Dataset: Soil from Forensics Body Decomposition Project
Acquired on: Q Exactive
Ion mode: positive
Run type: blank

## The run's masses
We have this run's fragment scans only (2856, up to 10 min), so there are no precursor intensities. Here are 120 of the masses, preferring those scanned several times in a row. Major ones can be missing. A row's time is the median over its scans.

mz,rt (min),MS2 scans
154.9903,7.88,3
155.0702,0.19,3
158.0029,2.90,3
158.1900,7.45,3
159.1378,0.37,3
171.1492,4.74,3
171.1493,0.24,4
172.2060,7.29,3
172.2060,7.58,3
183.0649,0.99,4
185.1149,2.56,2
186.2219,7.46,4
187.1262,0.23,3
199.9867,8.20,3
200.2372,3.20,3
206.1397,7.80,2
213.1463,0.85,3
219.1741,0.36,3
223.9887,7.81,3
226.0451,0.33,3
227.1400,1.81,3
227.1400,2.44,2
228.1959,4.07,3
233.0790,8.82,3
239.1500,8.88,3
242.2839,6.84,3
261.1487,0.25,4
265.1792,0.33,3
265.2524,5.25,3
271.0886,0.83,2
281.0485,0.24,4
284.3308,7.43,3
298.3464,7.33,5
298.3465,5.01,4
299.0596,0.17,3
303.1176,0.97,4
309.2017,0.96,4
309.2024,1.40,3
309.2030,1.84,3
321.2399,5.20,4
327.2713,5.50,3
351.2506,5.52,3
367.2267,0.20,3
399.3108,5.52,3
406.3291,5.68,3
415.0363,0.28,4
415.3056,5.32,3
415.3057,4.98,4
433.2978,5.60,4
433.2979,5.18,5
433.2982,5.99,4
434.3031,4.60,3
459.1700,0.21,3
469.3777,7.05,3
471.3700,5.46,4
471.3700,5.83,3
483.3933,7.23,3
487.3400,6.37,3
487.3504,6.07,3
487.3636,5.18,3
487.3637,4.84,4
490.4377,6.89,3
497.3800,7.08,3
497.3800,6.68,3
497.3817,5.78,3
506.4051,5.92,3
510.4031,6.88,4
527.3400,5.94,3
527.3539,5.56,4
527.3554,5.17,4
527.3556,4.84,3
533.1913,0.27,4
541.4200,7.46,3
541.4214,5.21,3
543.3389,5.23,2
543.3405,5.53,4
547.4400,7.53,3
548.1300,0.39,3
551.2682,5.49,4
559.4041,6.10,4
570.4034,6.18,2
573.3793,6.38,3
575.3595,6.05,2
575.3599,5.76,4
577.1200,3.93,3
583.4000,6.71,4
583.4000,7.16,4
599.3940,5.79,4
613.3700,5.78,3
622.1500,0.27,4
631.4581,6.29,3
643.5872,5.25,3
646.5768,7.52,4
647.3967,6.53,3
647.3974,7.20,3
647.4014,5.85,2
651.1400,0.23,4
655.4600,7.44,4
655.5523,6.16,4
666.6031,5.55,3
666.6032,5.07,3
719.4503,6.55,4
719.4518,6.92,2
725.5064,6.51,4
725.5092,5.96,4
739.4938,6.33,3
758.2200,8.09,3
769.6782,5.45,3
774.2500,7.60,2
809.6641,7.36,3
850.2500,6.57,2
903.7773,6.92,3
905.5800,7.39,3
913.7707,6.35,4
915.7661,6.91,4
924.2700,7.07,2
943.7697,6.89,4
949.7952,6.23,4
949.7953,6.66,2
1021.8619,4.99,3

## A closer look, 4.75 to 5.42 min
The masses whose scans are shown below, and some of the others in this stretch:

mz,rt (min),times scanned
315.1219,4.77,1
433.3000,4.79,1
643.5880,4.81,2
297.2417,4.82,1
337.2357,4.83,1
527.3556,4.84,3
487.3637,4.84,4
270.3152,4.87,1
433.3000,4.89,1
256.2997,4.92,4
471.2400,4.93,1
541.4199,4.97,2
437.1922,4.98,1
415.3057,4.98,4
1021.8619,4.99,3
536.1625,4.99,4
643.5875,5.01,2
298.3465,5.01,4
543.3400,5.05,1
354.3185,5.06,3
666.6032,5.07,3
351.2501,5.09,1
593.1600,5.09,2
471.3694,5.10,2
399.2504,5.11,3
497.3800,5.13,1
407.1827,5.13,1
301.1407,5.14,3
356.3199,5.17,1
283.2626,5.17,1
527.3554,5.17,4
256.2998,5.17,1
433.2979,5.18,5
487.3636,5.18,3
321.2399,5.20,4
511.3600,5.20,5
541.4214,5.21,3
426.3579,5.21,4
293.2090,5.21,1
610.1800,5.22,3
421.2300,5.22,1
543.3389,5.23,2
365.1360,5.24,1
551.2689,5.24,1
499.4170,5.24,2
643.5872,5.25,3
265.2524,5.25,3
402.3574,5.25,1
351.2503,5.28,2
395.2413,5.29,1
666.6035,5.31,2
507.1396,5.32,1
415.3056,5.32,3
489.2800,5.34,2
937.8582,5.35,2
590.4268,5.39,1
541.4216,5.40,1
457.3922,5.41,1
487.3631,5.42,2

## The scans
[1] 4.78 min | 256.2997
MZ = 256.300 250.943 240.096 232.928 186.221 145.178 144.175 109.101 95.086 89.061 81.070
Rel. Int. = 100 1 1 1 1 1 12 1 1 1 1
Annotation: Composition C17H38N+; not identified further. Confidence 1.00. Class: Organonitrogen compounds.
Peak assignments: 144.175 C9H22N+ | 186.221 C12H28N+ (C5H10 lost) | 256.300 C17H38N+ (precursor)

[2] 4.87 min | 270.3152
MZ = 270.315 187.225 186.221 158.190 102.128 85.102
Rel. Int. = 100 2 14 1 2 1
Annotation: Composition C18H40N+; not identified further. Confidence 1.00. Class: Organonitrogen compounds.
Peak assignments: 85.102 C6H13+ | 102.128 C6H16N+ | 158.190 C10H24N+ | 186.221 C12H28N+ (C6H12 lost) | 270.315 C18H40N+ (precursor)

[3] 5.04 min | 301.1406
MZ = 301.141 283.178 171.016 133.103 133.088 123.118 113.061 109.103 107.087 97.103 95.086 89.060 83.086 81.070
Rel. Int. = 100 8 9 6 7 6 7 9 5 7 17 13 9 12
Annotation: Ion C16H22NaO4+, likely [M+Na]+ of C16H22O4; structure open.

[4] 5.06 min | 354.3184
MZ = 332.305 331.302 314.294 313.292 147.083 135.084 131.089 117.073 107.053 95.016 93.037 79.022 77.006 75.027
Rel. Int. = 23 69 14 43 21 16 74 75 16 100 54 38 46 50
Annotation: Not annotated.

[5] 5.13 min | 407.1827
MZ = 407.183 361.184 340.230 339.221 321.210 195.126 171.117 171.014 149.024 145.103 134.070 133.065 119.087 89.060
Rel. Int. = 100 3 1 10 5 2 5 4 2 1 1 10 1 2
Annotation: Low-mass fragments fit 171.117 C13H15+, 89.060 C4H9O2+. Often a marker: 89.060 (polyethylene glycol unit); isomers are possible.

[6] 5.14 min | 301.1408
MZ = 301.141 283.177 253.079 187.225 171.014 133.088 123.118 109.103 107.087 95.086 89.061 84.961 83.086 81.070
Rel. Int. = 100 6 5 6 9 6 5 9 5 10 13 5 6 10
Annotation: Ion C16H22NaO4+, likely [M+Na]+ of C16H22O4; structure open.

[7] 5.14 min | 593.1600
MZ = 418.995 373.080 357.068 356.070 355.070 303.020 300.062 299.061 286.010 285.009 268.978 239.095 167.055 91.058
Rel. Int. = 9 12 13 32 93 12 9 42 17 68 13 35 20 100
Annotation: Likely siloxane background ion. Confidence 0.95.

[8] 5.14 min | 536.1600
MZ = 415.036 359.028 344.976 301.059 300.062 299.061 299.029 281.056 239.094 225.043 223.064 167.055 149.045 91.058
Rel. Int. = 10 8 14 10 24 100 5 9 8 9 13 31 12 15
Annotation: Likely siloxane background ion. Confidence 0.95.

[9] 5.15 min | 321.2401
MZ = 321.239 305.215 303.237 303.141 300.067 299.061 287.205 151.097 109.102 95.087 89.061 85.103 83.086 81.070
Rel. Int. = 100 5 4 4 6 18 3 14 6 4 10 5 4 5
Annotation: Ion formula probably C18H34NaO3+. A better scan would help confirm this.

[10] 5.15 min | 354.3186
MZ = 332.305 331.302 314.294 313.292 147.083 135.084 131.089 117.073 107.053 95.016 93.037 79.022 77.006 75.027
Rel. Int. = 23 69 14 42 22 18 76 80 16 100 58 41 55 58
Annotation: No annotation.

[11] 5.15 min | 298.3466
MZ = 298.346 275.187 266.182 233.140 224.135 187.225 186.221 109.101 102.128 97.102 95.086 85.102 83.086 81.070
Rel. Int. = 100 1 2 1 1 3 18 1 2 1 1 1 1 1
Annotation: Composition C20H44N+; not identified further. Confidence 0.97. Class: Organonitrogen compounds.
Peak assignments: 83.086 C6H11+ | 97.102 C7H13+ | 102.128 C6H16N+ | 186.221 C12H28N+ | 298.346 C20H44N+ (precursor)

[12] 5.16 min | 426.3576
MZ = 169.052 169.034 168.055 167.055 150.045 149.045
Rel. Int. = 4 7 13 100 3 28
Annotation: Likely siloxane background ion. Confidence 0.95.

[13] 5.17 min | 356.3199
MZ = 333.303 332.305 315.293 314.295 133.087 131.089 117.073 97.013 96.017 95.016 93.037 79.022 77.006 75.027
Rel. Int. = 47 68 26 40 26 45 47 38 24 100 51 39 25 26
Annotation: Unassigned.

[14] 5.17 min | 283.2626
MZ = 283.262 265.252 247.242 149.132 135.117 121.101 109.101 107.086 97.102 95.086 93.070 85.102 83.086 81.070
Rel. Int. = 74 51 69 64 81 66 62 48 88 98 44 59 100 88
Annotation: Composition C18H35O2+; not identified further. A better scan would help confirm this. Confidence 0.95.
Peak assignments: 81.070 C6H9+ | 83.086 C6H11+ | 85.102 C6H13+ | 93.070 C7H9+ | 95.086 C7H11+ | 97.102 C7H13+ | 107.086 C8H11+ | 109.101 C8H13+ | 121.101 C9H13+ | 135.117 C10H15+ | 149.132 C11H17+ | 247.242 C18H31+ (2 H2O lost) | 265.252 C18H33O+ (H2O lost) | 283.262 C18H35O2+ (precursor)

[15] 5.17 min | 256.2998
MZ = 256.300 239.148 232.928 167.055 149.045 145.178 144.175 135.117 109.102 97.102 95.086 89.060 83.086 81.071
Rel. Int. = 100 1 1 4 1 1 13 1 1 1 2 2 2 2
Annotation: Composition C17H38N+; not identified further. Confidence 0.99.
Peak assignments: 83.086 C6H11+ | 97.102 C7H13+ | 144.175 C9H22N+ | 256.300 C17H38N+ (precursor)

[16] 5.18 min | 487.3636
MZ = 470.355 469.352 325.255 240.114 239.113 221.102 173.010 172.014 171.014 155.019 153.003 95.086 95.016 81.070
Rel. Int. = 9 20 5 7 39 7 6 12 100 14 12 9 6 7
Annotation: Losses from the precursor: H2O to 469.352. Low-mass fragments fit 95.086 C7H11+, 81.070 C6H9+.

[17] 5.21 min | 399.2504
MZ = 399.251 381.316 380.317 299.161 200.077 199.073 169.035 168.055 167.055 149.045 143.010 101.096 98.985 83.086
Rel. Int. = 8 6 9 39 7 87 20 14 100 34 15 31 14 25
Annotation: Ion formula probably C18H40O7P+. Confidence 0.88.
Peak assignments: 83.086 C6H11+ | 98.985 H4O4P+ | 101.096 C6H13O+ | 143.010 C2H8O5P+ | 199.073 C6H16O5P+ | 299.161 C12H28O6P+ | 399.251 C18H40O7P+ (precursor)

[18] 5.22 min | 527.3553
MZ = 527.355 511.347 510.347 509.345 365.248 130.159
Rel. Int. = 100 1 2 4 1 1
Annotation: Ion formula probably C29H51O8+. A better scan would help confirm this.

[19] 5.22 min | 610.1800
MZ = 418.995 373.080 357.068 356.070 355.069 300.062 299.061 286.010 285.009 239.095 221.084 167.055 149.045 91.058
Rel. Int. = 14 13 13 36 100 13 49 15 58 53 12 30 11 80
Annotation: Likely siloxane background ion. Confidence 0.95.

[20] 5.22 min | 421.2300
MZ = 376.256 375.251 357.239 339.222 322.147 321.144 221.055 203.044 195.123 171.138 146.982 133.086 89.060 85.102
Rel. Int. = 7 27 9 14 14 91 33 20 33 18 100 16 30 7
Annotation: Level 3: C18H39O7P | [M+Na]+ | Tri(butoxyethyl)phosphate or isomer | CCCCOCCOP(=O)(OCCOCCCC)OCCOCCCC. Class: Organic acids and derivatives / Organic phosphoric acids and derivatives.
Peak assignments: 146.982 C2H5NaO4P+ | 203.044 C6H13NaO4P+ | 221.055 C6H15NaO5P+ | 321.144 C12H27NaO6P+

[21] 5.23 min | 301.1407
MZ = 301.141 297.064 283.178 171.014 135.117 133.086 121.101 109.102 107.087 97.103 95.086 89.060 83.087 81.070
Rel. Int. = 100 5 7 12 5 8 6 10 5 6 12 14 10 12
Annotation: Ion C16H22NaO4+, likely [M+Na]+ of C16H22O4; structure open.

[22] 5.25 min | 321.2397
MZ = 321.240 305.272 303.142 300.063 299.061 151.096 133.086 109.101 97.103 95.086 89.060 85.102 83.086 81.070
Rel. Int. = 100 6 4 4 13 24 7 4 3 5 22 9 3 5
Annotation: Ion formula probably C18H34NaO3+. A better scan would help confirm this. Confidence 0.87.
Peak assignments: 81.070 C6H9+ | 83.086 C6H11+ | 85.102 C6H13+ | 95.086 C7H11+ | 109.101 C8H13+ | 321.240 C18H34NaO3+ (precursor)

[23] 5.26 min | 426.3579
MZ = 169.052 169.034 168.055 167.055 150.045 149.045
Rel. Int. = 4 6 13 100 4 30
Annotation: Likely siloxane background ion. Confidence 0.95.

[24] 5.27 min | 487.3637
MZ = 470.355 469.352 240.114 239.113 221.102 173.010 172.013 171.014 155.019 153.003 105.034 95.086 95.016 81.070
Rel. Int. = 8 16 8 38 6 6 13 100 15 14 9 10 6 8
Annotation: Low-mass fragments fit 95.086 C7H11+, 81.070 C6H9+.

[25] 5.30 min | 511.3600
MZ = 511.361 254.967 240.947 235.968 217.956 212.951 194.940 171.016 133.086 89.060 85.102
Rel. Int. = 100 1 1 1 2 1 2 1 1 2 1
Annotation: Low-mass fragments fit 89.060 C4H9O2+, 85.102 C6H13+. Often a marker: 89.060 (polyethylene glycol unit); isomers are possible.

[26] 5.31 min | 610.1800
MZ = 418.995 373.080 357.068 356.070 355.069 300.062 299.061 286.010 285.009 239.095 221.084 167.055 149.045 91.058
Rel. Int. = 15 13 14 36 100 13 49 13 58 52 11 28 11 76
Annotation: Likely siloxane background ion. Confidence 0.95.

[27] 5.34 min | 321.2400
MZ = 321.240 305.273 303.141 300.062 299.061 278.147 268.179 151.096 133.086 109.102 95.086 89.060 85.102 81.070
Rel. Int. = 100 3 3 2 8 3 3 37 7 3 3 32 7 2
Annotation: Ion formula probably C18H34NaO3+. A better scan would help confirm this. Confidence 0.87.
Peak assignments: 81.070 C6H9+ | 85.102 C6H13+ | 95.086 C7H11+ | 109.102 C8H13+ | 321.240 C18H34NaO3+ (precursor)

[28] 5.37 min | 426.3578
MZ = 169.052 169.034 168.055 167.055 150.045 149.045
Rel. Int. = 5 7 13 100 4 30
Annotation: Likely siloxane background ion. Confidence 0.95.

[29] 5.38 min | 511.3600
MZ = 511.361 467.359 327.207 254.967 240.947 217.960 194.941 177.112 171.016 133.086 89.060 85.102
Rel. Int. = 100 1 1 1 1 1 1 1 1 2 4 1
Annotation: Low-mass fragments fit 89.060 C4H9O2+, 85.102 C6H13+. Often a marker: 89.060 (polyethylene glycol unit); isomers are possible.

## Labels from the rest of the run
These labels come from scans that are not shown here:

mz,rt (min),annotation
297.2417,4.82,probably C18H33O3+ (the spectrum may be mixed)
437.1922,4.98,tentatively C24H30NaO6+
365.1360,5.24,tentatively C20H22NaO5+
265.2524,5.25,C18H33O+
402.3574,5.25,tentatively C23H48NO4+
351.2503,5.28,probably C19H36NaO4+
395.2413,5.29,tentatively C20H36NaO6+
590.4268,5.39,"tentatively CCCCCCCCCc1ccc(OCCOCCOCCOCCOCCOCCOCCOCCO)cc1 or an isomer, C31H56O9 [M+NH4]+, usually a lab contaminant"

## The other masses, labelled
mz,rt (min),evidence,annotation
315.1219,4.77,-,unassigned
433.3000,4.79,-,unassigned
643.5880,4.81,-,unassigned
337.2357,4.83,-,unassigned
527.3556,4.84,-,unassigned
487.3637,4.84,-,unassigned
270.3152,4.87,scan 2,C18H40N+
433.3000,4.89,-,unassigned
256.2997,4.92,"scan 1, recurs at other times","C17H38N+ (perhaps background, or a peak's tail)"
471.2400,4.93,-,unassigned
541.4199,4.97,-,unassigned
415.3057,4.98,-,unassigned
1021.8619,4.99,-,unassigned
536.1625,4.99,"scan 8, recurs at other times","probably a siloxane background ion (perhaps background, or a peak's tail)"
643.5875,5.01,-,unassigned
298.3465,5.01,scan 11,C20H44N+
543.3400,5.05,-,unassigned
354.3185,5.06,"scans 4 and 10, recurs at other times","unassigned (perhaps background, or a peak's tail)"
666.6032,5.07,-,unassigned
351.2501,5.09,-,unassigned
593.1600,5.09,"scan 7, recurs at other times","probably a siloxane background ion (perhaps background, or a peak's tail)"
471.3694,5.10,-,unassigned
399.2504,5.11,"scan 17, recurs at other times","tentatively C18H40O7P+ (perhaps background, or a peak's tail)"
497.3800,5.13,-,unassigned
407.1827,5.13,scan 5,unassigned
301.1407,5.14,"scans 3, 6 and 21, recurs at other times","probably C16H22O4 [M+Na]+ (perhaps background, or a peak's tail)"
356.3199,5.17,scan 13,unassigned
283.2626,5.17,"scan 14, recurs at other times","probably C18H35O2+ (perhaps background, or a peak's tail)"
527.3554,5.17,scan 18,tentatively C29H51O8+
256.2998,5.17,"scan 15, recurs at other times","C17H38N+ (perhaps background, or a peak's tail)"
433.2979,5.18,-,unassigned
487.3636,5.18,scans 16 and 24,unassigned
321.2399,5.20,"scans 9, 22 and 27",tentatively C18H34NaO3+
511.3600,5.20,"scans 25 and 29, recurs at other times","unassigned (perhaps background, or a peak's tail)"
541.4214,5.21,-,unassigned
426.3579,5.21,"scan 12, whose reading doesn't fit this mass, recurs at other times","unassigned (perhaps background, or a peak's tail)"
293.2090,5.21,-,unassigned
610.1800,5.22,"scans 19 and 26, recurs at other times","probably a siloxane background ion (perhaps background, or a peak's tail)"
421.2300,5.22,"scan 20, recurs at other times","tentatively Tri(butoxyethyl)phosphate or an isomer, C18H39O7P [M+Na]+, usually a lab contaminant (perhaps background, or a peak's tail)"
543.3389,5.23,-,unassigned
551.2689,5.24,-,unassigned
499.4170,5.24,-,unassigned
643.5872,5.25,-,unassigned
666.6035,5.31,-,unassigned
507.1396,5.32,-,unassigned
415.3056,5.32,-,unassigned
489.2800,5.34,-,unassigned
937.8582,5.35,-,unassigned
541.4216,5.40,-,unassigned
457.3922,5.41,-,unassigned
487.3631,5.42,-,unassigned